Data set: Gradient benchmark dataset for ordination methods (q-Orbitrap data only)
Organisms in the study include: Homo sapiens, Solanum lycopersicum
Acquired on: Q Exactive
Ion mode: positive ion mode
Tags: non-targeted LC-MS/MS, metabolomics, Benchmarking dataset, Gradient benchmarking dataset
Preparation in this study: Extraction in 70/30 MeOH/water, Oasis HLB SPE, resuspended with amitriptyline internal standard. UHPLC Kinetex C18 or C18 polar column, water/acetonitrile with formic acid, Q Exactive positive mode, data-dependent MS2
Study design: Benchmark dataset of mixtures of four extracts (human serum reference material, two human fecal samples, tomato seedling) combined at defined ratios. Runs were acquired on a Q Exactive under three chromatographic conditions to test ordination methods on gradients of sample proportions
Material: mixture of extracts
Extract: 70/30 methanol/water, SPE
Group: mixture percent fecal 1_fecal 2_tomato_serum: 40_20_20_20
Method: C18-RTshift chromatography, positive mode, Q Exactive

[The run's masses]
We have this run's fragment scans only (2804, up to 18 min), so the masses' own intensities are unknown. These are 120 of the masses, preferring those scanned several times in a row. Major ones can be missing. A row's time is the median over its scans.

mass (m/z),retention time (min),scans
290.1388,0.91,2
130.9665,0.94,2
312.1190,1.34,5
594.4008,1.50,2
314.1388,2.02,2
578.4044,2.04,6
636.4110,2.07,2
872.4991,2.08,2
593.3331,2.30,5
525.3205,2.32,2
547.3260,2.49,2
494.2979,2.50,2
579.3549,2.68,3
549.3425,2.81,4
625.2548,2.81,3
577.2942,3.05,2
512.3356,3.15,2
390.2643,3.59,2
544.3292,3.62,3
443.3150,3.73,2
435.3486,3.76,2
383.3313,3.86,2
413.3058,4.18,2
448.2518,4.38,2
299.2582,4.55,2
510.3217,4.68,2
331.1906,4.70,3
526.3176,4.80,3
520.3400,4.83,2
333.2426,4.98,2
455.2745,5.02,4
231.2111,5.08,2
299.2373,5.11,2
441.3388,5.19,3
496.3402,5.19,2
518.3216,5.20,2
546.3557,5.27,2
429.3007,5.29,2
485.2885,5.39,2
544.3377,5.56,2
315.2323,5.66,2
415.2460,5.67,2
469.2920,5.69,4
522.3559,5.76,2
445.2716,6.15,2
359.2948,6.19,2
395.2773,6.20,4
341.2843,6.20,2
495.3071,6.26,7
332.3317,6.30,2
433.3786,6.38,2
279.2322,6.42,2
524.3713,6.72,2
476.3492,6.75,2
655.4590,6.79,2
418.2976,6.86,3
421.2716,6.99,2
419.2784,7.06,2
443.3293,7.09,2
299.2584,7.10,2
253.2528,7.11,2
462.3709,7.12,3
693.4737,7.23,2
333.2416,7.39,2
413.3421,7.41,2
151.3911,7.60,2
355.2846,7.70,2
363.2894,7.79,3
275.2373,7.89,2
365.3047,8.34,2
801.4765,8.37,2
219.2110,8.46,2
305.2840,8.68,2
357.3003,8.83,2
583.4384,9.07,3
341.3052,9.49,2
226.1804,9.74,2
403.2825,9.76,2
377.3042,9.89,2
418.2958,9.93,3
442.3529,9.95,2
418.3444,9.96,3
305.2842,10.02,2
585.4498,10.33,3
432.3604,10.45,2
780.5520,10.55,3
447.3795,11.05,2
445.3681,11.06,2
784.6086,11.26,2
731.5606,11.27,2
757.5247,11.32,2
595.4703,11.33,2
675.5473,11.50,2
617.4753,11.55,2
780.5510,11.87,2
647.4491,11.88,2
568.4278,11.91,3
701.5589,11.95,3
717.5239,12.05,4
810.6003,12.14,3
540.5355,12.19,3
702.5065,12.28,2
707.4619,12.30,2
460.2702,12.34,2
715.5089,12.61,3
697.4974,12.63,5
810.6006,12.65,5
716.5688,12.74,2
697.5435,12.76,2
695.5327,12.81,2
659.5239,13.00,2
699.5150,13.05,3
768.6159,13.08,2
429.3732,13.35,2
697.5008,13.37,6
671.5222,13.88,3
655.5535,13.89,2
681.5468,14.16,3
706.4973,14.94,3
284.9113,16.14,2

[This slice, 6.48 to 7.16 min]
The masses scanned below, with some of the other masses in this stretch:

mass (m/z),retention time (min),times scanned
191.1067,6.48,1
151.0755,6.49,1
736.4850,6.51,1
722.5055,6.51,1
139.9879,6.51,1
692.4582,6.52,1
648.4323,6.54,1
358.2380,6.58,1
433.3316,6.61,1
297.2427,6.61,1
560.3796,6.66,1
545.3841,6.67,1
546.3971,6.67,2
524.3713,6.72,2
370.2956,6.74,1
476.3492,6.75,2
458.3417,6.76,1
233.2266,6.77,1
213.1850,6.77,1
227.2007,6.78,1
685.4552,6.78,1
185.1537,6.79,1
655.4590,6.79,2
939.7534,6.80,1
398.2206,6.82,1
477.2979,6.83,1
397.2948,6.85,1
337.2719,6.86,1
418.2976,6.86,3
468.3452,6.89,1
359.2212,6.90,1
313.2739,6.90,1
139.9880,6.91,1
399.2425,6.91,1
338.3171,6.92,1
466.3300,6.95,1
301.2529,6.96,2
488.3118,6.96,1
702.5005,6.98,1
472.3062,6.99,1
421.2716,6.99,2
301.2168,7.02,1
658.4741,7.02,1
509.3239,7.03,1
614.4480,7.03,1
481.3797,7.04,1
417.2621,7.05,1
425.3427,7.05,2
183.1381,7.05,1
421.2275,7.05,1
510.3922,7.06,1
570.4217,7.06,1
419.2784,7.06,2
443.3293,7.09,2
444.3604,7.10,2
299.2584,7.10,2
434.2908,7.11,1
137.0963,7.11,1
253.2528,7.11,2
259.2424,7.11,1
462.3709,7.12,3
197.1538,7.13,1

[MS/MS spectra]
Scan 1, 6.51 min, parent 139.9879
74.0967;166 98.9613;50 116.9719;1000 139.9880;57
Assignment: Reads as inorganic or metal-containing ion.

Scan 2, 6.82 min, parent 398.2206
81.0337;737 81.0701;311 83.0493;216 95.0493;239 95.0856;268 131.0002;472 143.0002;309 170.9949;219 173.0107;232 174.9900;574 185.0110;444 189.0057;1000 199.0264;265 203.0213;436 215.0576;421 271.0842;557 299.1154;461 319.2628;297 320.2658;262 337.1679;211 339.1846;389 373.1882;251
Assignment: Small ions: 95.0856 C7H11+, 95.0493 C6H7O+, 83.0493 C5H7O+, 81.0701 C6H9+, 81.0337 C5H5O+.

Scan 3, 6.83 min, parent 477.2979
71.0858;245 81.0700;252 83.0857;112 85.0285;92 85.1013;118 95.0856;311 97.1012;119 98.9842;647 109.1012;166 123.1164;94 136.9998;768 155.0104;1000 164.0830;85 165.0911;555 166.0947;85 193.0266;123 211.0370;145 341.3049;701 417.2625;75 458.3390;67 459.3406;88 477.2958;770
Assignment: Probably LPG 18:0, C24H49O9P, as [M+H-2H2O]+.
Assigned peaks:
71.0858 C5H11+
81.0700 C6H9+
83.0857 C6H11+
85.0285 C4H5O2+
85.1013 C6H13+
95.0856 C7H11+
97.1012 C7H13+
98.9842 H4O4P+
109.1012 C8H13+
136.9998 C3H6O4P+
155.0104 C3H8O5P+
165.0911 C10H13O2+
193.0266 C6H10O5P+
211.0370 C6H12O6P+
341.3049 C21H41O3+
477.2958 C24H46O7P+ (precursor)

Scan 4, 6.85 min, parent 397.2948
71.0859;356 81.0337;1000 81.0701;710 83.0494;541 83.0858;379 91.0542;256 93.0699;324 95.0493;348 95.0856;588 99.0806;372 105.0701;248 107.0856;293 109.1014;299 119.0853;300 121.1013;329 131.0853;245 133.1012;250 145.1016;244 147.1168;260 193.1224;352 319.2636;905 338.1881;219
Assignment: Best ion formula, uncertain: C23H41O5+.
Assigned peaks:
71.0859 C5H11+
81.0337 C5H5O+
81.0701 C6H9+
83.0494 C5H7O+
83.0858 C6H11+
91.0542 C7H7+
93.0699 C7H9+
95.0493 C6H7O+
95.0856 C7H11+
99.0806 C6H11O+
105.0701 C8H9+
107.0856 C8H11+
109.1014 C8H13+
119.0853 C9H11+
131.0853 C10H11+
145.1016 C11H13+
147.1168 C11H15+
193.1224 C12H17O2+
319.2636 C21H35O2+

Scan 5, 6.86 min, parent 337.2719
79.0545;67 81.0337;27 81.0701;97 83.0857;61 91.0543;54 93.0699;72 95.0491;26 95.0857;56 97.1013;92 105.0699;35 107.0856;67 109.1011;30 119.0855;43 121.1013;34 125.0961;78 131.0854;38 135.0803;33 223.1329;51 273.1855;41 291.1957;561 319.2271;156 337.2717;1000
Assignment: Small ions: 135.0803 C9H11O+, 131.0854 C10H11+, 125.0961 C8H13O+, 119.0855 C9H11+, 109.1011 C8H13+, 107.0856 C8H11+, 105.0699 C8H9+, 97.1013 C7H13+, 95.0857 C7H11+, 93.0699 C7H9+, 91.0543 C7H7+, 83.0857 C6H11+, 81.0701 C6H9+, 79.0545 C6H7+.

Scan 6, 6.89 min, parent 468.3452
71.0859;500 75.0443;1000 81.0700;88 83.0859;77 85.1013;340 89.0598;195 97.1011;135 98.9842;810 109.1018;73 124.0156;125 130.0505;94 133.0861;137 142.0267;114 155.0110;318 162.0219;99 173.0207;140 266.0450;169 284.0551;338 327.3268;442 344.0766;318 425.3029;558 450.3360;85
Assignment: A weak lead: LPE O-18:0, C23H50NO6P, [M+H]+.
Assigned peaks:
71.0859 C5H11+
75.0443 C3H7O2+
81.0700 C6H9+
83.0859 C6H11+
85.1013 C6H13+
97.1011 C7H13+
98.9842 H4O4P+
109.1018 C8H13+
124.0156 C2H7NO3P+
130.0505 C5H8NO3+
142.0267 C2H9NO4P+
155.0110 C3H8O5P+
173.0207 C3H10O6P+
327.3268 C21H43O2+
425.3029 C21H46O6P+

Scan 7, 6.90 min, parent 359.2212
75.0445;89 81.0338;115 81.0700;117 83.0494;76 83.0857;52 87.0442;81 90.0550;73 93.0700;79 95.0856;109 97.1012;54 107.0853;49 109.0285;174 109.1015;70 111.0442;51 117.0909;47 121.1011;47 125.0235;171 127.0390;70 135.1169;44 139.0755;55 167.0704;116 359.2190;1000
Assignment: Small ions: 167.0704 C9H11O3+, 139.0755 C8H11O2+, 127.0390 C6H7O3+, 125.0235 C6H5O3+, 117.0909 C6H13O2+, 111.0442 C6H7O2+, 109.1015 C8H13+, 109.0285 C6H5O2+, 107.0853 C8H11+, 97.1012 C7H13+, 95.0856 C7H11+, 93.0700 C7H9+, 90.0550 C3H8NO2+, 87.0442 C4H7O2+, 83.0857 C6H11+, 83.0494 C5H7O+, 81.0700 C6H9+, 81.0338 C5H5O+, 75.0445 C3H7O2+.

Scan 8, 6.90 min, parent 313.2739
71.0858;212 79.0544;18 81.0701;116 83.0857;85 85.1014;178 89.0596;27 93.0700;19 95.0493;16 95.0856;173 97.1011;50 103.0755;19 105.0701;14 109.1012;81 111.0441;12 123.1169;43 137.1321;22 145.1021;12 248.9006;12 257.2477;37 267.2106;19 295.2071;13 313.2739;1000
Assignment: Probably MG 16:0, C19H38O4, as [M+H-H2O]+.
Assigned peaks:
71.0858 C5H11+
79.0544 C6H7+
81.0701 C6H9+
83.0857 C6H11+
85.1014 C6H13+
93.0700 C7H9+
95.0493 C6H7O+
95.0856 C7H11+
97.1011 C7H13+
103.0755 C5H11O2+
105.0701 C8H9+
109.1012 C8H13+
111.0441 C6H7O2+
137.1321 C10H17+
145.1021 C11H13+
257.2477 C16H33O2+
313.2739 C19H37O3+ (precursor)

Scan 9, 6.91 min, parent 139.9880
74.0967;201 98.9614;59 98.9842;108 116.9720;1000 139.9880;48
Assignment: Reads as inorganic or metal-containing ion.

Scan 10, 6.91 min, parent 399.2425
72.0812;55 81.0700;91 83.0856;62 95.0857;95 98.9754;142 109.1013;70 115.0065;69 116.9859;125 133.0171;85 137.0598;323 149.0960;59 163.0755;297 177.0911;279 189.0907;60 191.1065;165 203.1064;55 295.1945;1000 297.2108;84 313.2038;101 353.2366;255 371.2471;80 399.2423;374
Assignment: Candidate ion formulas, none certain: C19H35N4O3S+, score 0.18. Mass differences fit CH2O2 to 353.2366. Small ions: 149.0960 C10H13O+, 137.0598 C8H9O2+, 109.1013 C8H13+, 95.0857 C7H11+, 83.0856 C6H11+, 81.0700 C6H9+, 72.0812 C4H10N+.

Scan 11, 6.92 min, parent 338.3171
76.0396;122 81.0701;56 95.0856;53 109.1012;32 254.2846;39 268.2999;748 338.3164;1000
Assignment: Candidate ion formulas, none certain: C20H40N3O+, score 0.53. The first would be C20H39N3O as [M+H]+. If C20H40N3O+: fragment formulas: 268.2999 C18H38N+, 254.2846 C17H36N+, 109.1012 C8H13+, 95.0856 C7H11+, 81.0701 C6H9+.

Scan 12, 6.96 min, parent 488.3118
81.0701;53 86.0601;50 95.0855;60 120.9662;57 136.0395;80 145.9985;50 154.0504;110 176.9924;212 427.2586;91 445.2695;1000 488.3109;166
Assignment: A weak lead: LPE O-18:1, C23H48NO6P, [M+Na]+.
Assigned peaks:
81.0701 C6H9+
86.0601 C4H8NO+
95.0855 C7H11+
136.0395 C7H6NO2+
145.9985 C2H6NNaO3P+
154.0504 C7H8NO3+
176.9924 C3H7NaO5P+
427.2586 C21H41NaO5P+
445.2695 C21H43NaO6P+
488.3109 C23H48NNaO6P+ (precursor)

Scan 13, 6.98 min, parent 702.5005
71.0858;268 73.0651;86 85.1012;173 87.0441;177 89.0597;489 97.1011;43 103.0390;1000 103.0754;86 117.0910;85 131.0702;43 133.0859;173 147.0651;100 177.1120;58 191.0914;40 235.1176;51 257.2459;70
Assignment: Tentatively CCCCCCCCCCCCOCCOCCOCCOCCOCCOCCOCCOCCOCCOCCOCC(=O)O or a related isomer (C34H68O13, [M+NH4]+).
Assigned peaks:
71.0858 C5H11+
73.0651 C4H9O+
85.1012 C6H13+
87.0441 C4H7O2+
89.0597 C4H9O2+
97.1011 C7H13+
103.0390 C4H7O3+
103.0754 C5H11O2+
117.0910 C6H13O2+
131.0702 C6H11O3+
147.0651 C6H11O4+
177.1120 C8H17O4+
191.0914 C8H15O5+
235.1176 C10H19O6+
Candidates for C34H68O13 [M+NH4]+, with the chance of each:
0.36 CCCCCCCCCCCCOCCOCCOCCOCCOCCOCCOCCOCCOCCOCCOCC(=O)O
0.64 not listed

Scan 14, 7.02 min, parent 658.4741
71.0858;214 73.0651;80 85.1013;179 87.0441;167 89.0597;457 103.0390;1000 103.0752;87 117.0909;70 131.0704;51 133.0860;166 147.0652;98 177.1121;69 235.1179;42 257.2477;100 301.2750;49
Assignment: Tentatively CCCCCCCCCCCCOCCOCCOCCOCCOCCOCCOCCOCCOCCOCC(=O)O or a related isomer (C32H64O12, [M+NH4]+). Class: Carboxylic acids and derivatives.
Assigned peaks:
71.0858 C5H11+
73.0651 C4H9O+
85.1013 C6H13+
87.0441 C4H7O2+
89.0597 C4H9O2+
103.0390 C4H7O3+
103.0752 C5H11O2+
117.0909 C6H13O2+
131.0704 C6H11O3+
147.0652 C6H11O4+
177.1121 C8H17O4+
235.1179 C10H19O6+
257.2477 C16H33O2+
Candidates for C32H64O12 [M+NH4]+, with the chance of each:
0.36 CCCCCCCCCCCCOCCOCCOCCOCCOCCOCCOCCOCCOCCOCC(=O)O
0.64 not listed

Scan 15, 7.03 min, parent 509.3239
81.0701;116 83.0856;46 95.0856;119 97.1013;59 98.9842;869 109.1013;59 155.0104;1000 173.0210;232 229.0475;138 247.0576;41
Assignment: A weak lead: LPG O-19:2, C25H49O8P, [M+H]+.
Assigned peaks:
81.0701 C6H9+
83.0856 C6H11+
95.0856 C7H11+
97.1013 C7H13+
98.9842 H4O4P+
109.1013 C8H13+
155.0104 C3H8O5P+
173.0210 C3H10O6P+
229.0475 C6H14O7P+
247.0576 C6H16O8P+

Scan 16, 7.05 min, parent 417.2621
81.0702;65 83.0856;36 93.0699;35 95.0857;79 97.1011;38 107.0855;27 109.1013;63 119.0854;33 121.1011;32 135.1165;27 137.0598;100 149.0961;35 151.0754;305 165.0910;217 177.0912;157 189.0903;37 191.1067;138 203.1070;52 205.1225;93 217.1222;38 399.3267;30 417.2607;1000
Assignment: Candidate ion formulas, none certain: C23H38NaO5+, score 0.17. Small ions: 151.0754 C9H11O2+, 149.0961 C10H13O+, 137.0598 C8H9O2+, 119.0854 C9H11+, 109.1013 C8H13+, 107.0855 C8H11+, 97.1011 C7H13+, 95.0857 C7H11+, 93.0699 C7H9+, 83.0856 C6H11+, 81.0702 C6H9+.

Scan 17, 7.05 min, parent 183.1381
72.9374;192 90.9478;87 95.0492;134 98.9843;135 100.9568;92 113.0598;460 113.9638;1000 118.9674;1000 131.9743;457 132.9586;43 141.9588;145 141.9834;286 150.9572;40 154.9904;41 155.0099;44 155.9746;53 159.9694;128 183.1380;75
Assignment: C11H19O2+; most likely C11H18O2 as [M+H]+. No structure assigned. Some main peaks are unassigned, so the spectrum may be mixed.

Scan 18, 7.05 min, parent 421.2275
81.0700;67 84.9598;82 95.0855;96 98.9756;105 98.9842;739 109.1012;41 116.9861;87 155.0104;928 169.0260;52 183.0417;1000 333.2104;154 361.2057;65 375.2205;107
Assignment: Candidate ion formulas, none certain: C20H39O5P2+, score 0.10. Small ions: 95.0855 C7H11+, 81.0700 C6H9+.

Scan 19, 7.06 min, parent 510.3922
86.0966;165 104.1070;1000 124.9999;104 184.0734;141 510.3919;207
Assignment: Probably LPC O-18:0, C26H56NO6P, as [M+H]+.
Assigned peaks:
86.0966 C5H12N+
104.1070 C5H14NO+
124.9999 C2H6O4P+
184.0734 C5H15NO4P+
510.3919 C26H57NO6P+ (precursor)

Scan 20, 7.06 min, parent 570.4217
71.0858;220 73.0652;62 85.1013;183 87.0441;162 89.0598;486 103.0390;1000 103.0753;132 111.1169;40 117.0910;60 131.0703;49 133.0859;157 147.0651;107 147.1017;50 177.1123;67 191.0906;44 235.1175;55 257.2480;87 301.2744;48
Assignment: Tentatively CCCCCCCCCCCCOCCOCCOCCOCCOCCOCCOCCOCC(=O)O or a related isomer (C28H56O10, [M+NH4]+).
Assigned peaks:
71.0858 C5H11+
73.0652 C4H9O+
85.1013 C6H13+
87.0441 C4H7O2+
89.0598 C4H9O2+
103.0390 C4H7O3+
103.0753 C5H11O2+
111.1169 C8H15+
117.0910 C6H13O2+
131.0703 C6H11O3+
147.0651 C6H11O4+
147.1017 C7H15O3+
177.1123 C8H17O4+
191.0906 C8H15O5+
235.1175 C10H19O6+
257.2480 C16H33O2+
301.2744 C18H37O3+
Candidates for C28H56O10 [M+NH4]+, with the chance of each:
0.39 CCCCCCCCCCCCOCCOCCOCCOCCOCCOCCOCCOCC(=O)O
0.61 not listed

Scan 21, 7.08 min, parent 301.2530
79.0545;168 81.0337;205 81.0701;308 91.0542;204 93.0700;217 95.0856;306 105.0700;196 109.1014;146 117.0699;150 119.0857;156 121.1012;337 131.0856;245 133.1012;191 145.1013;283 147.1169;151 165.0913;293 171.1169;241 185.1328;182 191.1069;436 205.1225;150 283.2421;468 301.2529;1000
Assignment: The ion is C21H33O+.
Assigned peaks:
79.0545 C6H7+
81.0337 C5H5O+
81.0701 C6H9+
91.0542 C7H7+
93.0700 C7H9+
95.0856 C7H11+
105.0700 C8H9+
109.1014 C8H13+
117.0699 C9H9+
119.0857 C9H11+
131.0856 C10H11+
145.1013 C11H13+
147.1169 C11H15+
171.1169 C13H15+
185.1328 C14H17+
283.2421 C21H31+
301.2529 C21H33O+ (precursor)

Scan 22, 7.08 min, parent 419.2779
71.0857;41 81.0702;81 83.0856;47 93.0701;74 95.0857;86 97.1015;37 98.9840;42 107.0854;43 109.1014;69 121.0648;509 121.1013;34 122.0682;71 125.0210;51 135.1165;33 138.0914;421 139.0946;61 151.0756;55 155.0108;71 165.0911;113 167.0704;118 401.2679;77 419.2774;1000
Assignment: Best ion formula, uncertain: C25H39O5+. A better scan would help confirm this.
Assigned peaks:
71.0857 C5H11+
81.0702 C6H9+
83.0856 C6H11+
93.0701 C7H9+
95.0857 C7H11+
97.1015 C7H13+
107.0854 C8H11+
109.1014 C8H13+
121.0648 C8H9O+
151.0756 C9H11O2+
165.0911 C10H13O2+
167.0704 C9H11O3+
401.2679 C25H37O4+
419.2774 C25H39O5+ (precursor)

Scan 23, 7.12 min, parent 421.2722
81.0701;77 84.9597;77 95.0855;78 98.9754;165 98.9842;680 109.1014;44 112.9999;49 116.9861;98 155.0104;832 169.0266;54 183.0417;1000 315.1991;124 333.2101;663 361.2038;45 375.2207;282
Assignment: Best ion formula, uncertain: C21H42O6P+.
Assigned peaks:
81.0701 C6H9+
95.0855 C7H11+
98.9842 H4O4P+
109.1014 C8H13+
112.9999 CH6O4P+
155.0104 C3H8O5P+
169.0266 C4H10O5P+
183.0417 C5H12O5P+
Candidates for C21H41O6P [M+H]+, with the chance of each:
0.16 CCCCCCCC=CCCCCCCCCC1OCC(COP(=O)(O)O)O1
0.13 CCCCCCCCC=CCCCCCCCC1OCC(COP(=O)(O)O)O1
0.09 CPA(18:0/0:0), CCCCCCCCCCCCCCCCCC(=O)OCC1COP(=O)(O)O1
0.06 CCCCCCCCCCCCCCCC(=O)OC=CCOP(=O)(O)OCC
0.56 not listed

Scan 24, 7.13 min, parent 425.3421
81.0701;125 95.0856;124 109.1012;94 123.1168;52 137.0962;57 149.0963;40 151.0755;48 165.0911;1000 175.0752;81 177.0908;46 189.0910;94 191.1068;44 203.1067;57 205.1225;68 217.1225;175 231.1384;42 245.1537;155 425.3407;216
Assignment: C29H45O2+; most likely C29H44O2 as [M+H]+. No structure assigned. Class: Prenol lipids.
Assigned peaks:
81.0701 C6H9+
95.0856 C7H11+
109.1012 C8H13+
137.0962 C9H13O+
149.0963 C10H13O+
151.0755 C9H11O2+
165.0911 C10H13O2+
175.0752 C11H11O2+
177.0908 C11H13O2+
189.0910 C12H13O2+
191.1068 C12H15O2+
203.1067 C13H15O2+
205.1225 C13H17O2+
217.1225 C14H17O2+
231.1384 C15H19O2+
245.1537 C16H21O2+
425.3407 C29H45O2+ (precursor)
Candidates for C29H44O2 [M+H]+, with the chance of each:
0.55 alpha-Tocotrienol, CC(C)=CCCC(C)=CCCC(C)=CCCC1(C)CCc2c(C)c(O)c(C)c(C)c2O1
0.03 C=CC(=C(C)CCC=C(C)CCCC(C)C)C1(C)CCc2c(C)c(O)c(C)c(C)c2O1
0.42 not listed

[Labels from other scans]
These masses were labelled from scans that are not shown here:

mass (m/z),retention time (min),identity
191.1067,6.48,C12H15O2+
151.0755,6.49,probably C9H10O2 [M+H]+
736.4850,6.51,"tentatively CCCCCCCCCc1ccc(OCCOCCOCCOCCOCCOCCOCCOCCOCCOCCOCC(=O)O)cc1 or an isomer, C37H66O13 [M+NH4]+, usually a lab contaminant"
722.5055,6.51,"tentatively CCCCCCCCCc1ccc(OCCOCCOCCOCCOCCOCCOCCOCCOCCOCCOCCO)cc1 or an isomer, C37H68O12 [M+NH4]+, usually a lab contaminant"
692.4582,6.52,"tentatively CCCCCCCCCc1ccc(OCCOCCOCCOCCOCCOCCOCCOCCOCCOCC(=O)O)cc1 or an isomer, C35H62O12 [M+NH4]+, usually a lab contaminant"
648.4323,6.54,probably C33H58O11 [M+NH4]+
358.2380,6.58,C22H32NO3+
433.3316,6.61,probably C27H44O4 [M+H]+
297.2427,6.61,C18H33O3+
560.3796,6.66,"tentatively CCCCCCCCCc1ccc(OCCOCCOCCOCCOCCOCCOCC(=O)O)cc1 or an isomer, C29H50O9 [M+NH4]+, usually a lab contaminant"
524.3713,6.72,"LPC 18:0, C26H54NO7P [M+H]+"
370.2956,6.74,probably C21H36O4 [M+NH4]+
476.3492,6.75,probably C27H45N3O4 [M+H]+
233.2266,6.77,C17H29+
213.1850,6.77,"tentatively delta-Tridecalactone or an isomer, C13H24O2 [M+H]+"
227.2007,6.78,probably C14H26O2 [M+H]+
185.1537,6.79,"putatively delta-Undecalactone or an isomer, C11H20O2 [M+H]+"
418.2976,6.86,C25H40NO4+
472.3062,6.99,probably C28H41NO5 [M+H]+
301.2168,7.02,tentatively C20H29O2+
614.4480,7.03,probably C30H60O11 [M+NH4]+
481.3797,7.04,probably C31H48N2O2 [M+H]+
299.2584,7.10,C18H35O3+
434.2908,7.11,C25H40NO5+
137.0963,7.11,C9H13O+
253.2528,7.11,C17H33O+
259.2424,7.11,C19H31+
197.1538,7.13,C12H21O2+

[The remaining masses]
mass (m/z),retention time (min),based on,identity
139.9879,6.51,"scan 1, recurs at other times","probably an inorganic or metal-containing ion (perhaps background, or a peak's tail)"
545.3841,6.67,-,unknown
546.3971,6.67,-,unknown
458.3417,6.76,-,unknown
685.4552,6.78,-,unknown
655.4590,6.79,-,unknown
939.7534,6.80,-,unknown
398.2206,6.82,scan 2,unknown
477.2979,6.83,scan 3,"likely LPG 18:0, C24H49O9P [M+H-2H2O]+"
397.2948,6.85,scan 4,tentatively C23H41O5+
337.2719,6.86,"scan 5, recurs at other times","unknown (perhaps background, or a peak's tail)"
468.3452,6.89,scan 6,"tentatively LPE O-18:0, C23H50NO6P [M+H]+"
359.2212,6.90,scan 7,unknown
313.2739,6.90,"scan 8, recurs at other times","likely MG 16:0, C19H38O4 [M+H-H2O]+ (perhaps background, or a peak's tail)"
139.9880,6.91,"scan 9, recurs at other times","probably an inorganic or metal-containing ion (perhaps background, or a peak's tail)"
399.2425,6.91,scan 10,unknown
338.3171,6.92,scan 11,unknown
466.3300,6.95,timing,probably [M+H]+ of the molecule that gives 488.3118 (tentatively LPE O-18:1)
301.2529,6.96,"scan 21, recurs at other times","C21H33O+ (perhaps background, or a peak's tail)"
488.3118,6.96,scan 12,"tentatively LPE O-18:1, C23H48NO6P [M+Na]+"
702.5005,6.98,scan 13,"tentatively CCCCCCCCCCCCOCCOCCOCCOCCOCCOCCOCCOCCOCCOCCOCC(=O)O or an isomer, C34H68O13 [M+NH4]+, usually a lab contaminant"
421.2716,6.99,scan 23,tentatively C21H42O6P+
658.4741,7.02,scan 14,"tentatively CCCCCCCCCCCCOCCOCCOCCOCCOCCOCCOCCOCCOCCOCC(=O)O or an isomer, C32H64O12 [M+NH4]+, usually a lab contaminant"
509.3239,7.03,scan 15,"tentatively LPG O-19:2, C25H49O8P [M+H]+"
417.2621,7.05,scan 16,unknown
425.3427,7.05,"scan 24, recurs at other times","probably C29H44O2 [M+H]+ (perhaps background, or a peak's tail)"
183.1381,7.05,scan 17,probably C11H18O2 [M+H]+ (the spectrum may be mixed)
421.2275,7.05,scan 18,unknown
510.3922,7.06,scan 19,"likely LPC O-18:0, C26H56NO6P [M+H]+"
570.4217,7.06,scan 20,"tentatively CCCCCCCCCCCCOCCOCCOCCOCCOCCOCCOCCOCC(=O)O or an isomer, C28H56O10 [M+NH4]+, usually a lab contaminant"
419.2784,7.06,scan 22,tentatively C25H39O5+
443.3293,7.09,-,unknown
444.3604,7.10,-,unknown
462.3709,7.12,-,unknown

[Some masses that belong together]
- At 6.96 min, 2 masses probably come from one molecule, tentatively LPE O-18:1 (C23H48NO6P): 488.3118 [M+Na]+ and 466.3300 [M+H]+.